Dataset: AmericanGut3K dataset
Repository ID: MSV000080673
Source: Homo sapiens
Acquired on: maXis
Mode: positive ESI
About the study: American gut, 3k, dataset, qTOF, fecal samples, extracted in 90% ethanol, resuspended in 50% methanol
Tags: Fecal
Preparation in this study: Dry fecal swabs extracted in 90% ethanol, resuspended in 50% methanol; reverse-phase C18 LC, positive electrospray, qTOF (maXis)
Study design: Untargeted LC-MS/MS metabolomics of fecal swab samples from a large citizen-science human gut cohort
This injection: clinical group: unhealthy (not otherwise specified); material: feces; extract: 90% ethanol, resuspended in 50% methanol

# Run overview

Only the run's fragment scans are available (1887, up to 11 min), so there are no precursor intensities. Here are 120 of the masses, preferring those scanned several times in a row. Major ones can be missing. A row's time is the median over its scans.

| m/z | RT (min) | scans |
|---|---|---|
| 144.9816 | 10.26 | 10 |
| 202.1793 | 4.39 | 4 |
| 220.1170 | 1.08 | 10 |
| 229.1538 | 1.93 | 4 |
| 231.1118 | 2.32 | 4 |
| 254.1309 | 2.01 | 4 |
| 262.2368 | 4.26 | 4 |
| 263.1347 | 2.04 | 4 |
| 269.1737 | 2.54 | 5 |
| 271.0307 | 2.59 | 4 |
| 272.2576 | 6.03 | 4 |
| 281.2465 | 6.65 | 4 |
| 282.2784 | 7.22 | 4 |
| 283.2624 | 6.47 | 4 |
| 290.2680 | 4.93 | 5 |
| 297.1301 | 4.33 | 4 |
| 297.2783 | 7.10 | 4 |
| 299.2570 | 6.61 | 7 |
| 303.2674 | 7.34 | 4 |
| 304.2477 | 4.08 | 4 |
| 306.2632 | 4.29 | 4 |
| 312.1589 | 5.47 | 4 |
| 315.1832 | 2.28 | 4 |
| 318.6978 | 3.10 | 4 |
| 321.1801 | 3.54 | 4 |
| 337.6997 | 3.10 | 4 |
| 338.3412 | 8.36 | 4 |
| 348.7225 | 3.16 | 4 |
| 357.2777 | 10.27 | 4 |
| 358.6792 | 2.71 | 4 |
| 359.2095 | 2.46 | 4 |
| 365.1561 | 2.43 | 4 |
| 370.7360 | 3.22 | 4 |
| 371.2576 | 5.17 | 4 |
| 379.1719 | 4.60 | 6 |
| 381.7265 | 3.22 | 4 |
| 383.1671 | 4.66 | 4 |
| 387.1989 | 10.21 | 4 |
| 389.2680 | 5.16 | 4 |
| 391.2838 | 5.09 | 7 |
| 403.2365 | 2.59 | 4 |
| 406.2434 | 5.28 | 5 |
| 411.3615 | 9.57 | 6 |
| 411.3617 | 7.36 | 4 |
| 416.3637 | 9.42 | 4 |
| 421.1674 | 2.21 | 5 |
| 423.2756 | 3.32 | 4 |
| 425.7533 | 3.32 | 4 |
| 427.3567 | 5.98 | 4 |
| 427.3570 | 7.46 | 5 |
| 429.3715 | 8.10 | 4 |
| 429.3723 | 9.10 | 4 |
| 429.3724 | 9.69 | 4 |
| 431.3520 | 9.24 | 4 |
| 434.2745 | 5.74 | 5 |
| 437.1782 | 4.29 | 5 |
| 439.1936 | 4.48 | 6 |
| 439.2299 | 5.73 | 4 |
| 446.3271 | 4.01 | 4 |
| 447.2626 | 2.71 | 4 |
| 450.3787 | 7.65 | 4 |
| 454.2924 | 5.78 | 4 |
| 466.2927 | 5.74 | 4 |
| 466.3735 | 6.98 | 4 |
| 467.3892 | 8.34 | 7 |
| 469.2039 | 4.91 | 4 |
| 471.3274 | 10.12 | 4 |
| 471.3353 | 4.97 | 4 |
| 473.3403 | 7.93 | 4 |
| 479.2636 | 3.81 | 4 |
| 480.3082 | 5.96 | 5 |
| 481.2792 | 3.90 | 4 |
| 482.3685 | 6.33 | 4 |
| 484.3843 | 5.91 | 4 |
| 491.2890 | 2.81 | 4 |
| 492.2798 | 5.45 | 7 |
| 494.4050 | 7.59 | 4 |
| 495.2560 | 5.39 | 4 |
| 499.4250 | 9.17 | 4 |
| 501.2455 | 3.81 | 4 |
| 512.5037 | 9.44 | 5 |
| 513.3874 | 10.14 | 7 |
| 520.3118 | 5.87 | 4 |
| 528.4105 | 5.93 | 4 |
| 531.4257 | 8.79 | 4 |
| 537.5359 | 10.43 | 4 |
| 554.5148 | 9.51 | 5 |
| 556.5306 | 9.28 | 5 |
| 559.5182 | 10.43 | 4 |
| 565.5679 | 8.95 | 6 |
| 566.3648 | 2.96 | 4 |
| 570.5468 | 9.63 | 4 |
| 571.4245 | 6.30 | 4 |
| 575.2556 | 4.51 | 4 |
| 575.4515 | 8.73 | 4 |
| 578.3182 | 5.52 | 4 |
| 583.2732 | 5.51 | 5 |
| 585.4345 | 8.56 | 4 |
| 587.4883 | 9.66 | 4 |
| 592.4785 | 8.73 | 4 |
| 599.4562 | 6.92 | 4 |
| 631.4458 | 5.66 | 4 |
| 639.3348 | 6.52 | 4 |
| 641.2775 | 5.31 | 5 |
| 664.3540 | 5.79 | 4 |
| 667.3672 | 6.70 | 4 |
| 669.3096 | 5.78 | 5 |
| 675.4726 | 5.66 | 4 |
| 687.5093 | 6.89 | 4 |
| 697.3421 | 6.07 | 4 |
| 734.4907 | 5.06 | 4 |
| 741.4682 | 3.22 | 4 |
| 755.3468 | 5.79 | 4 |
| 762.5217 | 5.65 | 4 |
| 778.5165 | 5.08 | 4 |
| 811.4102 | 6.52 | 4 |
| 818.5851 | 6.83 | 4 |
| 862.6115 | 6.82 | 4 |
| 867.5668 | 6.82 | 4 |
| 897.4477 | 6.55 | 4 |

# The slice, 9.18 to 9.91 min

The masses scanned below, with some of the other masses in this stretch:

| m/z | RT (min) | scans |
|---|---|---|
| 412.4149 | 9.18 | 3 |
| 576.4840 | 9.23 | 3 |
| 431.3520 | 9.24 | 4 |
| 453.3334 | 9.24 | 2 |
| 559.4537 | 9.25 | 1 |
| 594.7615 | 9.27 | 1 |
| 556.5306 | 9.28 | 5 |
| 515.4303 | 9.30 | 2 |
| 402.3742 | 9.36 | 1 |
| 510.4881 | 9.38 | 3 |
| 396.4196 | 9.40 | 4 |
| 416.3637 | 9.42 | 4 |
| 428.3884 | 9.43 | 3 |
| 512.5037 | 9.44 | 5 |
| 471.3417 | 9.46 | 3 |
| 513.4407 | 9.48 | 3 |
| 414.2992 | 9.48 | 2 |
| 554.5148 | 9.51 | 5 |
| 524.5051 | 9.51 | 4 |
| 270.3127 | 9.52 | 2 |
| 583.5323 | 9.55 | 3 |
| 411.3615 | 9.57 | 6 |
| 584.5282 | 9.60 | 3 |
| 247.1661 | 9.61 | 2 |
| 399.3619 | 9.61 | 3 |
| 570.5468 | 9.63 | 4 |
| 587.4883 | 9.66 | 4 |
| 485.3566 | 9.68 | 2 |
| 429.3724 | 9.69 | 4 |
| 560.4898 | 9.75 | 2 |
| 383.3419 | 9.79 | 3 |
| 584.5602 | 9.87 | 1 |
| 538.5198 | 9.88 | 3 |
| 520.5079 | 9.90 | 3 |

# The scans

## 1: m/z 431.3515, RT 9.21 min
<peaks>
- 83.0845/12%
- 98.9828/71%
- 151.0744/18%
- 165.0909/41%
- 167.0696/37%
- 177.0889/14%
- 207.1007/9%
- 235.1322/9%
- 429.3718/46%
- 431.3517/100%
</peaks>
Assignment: The ion is C28H47O3+. This scan alone may not settle the call.

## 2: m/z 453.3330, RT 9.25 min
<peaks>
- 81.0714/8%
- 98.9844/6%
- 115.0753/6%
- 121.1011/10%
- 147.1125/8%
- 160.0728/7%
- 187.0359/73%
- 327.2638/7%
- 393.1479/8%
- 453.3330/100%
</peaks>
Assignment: Tentative composition C28H46NaO3+.
Fragment ions:
453.3330 C28H46NaO3+ (precursor)
327.2638 C21H36NaO+
187.0359 C9H8NaO3+
121.1011 C9H13+
115.0753 C6H11O2+
Chance of each structure for C28H46O3 [M+Na]+:
Cerevisterol, CC(C)C(C)C=CC(C)C1CCC2C3=CC(O)C4(O)CC(O)CCC4(C)C3CCC21C: 10%
CC(=O)c1cc(CC=C(C)CCCC(C)CCCC(C)CCCC(C)C)c(O)cc1O: 6%
not listed: 84%

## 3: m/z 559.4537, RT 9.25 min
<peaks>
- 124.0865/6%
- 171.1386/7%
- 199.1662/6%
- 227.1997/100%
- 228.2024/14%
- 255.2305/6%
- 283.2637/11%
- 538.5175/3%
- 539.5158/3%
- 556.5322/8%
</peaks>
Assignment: Likely formula C32H62O7 ([M+H]+, ion C32H63O7+). This scan alone may not settle the call.
Fragment ions:
283.2637 C18H35O2+
255.2305 C16H31O2+
227.1997 C14H27O2+
171.1386 C10H19O2+
Chance of each structure:
CCCCCCCCCCCC(=O)OCCOCCOCCOCCOC(=O)CCCCCCCCCCC as [M+H]+: 41%
CCCCCCCCCCCC(=O)OCCOCCOCCOCCOCCOCCOCCCCCCCC as [M+H-H2O]+: 6%
not listed: 53%

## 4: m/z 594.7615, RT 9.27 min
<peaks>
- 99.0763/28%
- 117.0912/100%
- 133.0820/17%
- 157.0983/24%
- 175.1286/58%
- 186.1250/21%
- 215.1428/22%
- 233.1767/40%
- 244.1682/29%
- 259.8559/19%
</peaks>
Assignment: By mass alone: 117.0912 C6H13O2+.

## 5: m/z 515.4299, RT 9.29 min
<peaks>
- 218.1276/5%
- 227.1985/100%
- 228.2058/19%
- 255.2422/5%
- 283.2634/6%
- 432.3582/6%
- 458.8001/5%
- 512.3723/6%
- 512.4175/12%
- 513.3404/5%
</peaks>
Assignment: The ion is C30H59O6+. This scan alone may not settle the call.

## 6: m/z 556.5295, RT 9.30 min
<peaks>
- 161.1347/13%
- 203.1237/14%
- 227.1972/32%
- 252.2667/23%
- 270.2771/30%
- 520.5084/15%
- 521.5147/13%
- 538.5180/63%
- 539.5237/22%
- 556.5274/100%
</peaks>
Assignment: The ion is C34H70NO4+. Class: Sphingolipids.
Fragment ions:
556.5274 C34H70NO4+ (precursor)
538.5180 C34H68NO3+
520.5084 C34H66NO2+
270.2771 C17H36NO+
252.2667 C17H34N+

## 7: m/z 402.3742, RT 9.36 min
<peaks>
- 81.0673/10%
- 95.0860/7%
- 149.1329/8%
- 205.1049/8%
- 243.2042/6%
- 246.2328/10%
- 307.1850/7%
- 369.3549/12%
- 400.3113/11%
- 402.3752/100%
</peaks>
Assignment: Tentative composition C27H48NO+. This scan alone may not settle the call.

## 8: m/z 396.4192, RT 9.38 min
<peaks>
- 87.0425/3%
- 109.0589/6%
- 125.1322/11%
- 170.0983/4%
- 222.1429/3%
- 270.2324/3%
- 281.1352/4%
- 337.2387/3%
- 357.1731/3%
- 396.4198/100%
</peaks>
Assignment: Tentative composition C26H54NO+.

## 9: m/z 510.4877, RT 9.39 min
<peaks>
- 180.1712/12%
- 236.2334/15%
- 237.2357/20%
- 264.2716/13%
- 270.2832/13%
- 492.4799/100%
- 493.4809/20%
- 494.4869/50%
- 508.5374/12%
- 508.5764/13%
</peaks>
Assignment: The ion is C32H64NO3+. This scan alone may not settle the call.

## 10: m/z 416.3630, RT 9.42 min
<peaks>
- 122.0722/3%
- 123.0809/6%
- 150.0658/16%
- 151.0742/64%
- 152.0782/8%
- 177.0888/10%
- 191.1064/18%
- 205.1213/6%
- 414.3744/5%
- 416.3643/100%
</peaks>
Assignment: By mass alone: 123.0809 C8H11O+. Formula candidates: C26H46N3O+, score 0.29.

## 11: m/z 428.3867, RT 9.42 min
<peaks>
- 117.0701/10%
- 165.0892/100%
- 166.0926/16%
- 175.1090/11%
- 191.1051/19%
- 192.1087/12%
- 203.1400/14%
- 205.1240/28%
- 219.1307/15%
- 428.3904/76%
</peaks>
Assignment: Tentative composition C29H50NO+. This scan alone may not settle the call. Much of the strong signal is not assigned to this ion.

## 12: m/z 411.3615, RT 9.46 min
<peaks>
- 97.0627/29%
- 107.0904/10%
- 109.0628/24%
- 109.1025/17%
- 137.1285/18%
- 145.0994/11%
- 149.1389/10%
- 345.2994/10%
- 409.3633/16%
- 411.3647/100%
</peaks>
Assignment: By mass alone: 149.1389 C5H17N4O+.

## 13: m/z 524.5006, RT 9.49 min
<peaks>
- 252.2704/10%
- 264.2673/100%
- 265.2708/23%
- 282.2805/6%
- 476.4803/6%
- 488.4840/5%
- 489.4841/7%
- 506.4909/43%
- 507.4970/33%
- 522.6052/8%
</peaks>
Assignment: The fragments point to ceramide: Cer 18:1;O2/15:0, C33H65NO3, [M+H]+.
Fragment ions:
506.4909 C33H64NO2+
488.4840 C33H62NO+
476.4803 C32H62NO+
264.2673 C18H34N+

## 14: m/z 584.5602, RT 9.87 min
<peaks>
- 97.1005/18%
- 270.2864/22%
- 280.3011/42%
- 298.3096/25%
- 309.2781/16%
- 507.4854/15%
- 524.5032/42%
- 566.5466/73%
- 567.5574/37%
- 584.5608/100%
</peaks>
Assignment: The ion is C36H74NO4+.
Fragment ions:
584.5608 C36H74NO4+ (precursor)
566.5466 C36H72NO3+
524.5032 C33H66NO3+
309.2781 C20H37O2+
298.3096 C19H40NO+
280.3011 C19H38N+
97.1005 C7H13+

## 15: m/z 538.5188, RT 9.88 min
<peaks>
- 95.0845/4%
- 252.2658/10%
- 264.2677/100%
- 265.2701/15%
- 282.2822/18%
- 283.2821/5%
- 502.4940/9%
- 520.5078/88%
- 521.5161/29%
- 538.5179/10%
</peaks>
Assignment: Lipid Cer 18:1;O2/16:0 (C34H67NO3, [M+H]+), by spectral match. Double-bond positions are not determined. Belongs to ceramide.
Fragment ions:
538.5179 C34H68NO3+ (precursor)
520.5078 C34H66NO2+
264.2677 C18H34N+

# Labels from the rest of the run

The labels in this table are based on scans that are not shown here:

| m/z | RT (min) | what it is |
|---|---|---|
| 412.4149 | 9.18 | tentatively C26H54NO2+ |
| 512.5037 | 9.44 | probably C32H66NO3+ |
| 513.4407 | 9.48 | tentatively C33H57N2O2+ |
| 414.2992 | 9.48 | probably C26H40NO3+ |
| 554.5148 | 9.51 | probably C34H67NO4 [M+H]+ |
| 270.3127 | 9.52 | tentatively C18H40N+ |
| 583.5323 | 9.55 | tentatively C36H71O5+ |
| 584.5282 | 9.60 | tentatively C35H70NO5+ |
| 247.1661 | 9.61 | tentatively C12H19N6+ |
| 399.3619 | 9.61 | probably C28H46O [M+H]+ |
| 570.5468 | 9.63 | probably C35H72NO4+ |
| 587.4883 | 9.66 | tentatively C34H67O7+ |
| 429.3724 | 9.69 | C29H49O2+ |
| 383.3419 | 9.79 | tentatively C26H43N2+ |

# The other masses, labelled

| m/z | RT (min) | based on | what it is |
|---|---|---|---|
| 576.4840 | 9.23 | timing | probably [M+NH4]+ of the molecule that gives 559.4537 (C32H62O7) |
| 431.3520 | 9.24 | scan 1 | probably C28H47O3+ |
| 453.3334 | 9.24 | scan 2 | tentatively C28H46NaO3+ |
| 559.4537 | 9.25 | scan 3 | probably C32H62O7 [M+H]+ |
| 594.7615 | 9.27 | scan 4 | unknown |
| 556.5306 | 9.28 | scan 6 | C34H70NO4+ |
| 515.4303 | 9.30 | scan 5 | probably C30H59O6+ |
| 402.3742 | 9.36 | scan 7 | tentatively C27H48NO+ |
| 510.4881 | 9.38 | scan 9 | probably C32H64NO3+ |
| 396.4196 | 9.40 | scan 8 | tentatively C26H54NO+ |
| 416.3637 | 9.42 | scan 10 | unknown |
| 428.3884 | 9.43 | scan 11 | tentatively C29H50NO+ (the spectrum may be mixed) |
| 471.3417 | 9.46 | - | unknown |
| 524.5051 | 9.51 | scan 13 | Cer 18:1;O2/15:0, C33H65NO3 [M+H]+ |
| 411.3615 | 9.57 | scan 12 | unknown |
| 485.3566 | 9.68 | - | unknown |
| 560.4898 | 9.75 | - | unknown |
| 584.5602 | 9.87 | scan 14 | C36H74NO4+ |
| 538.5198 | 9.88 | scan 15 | putatively Cer 18:1;O2/16:0, C34H67NO3 [M+H]+ |
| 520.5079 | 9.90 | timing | probably [M+H-H2O]+ of the molecule that gives 538.5198 (putatively Cer 18:1;O2/16:0) |

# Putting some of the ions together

- At 9.25 min, 2 masses probably come from one molecule, C32H62O7: 559.4537 [M+H]+ and 576.4840 [M+NH4]+.
- At 9.88 min, 2 masses probably come from one molecule, putatively Cer 18:1;O2/16:0 (C34H67NO3): 538.5198 [M+H]+ and 520.5079 [M+H-H2O]+.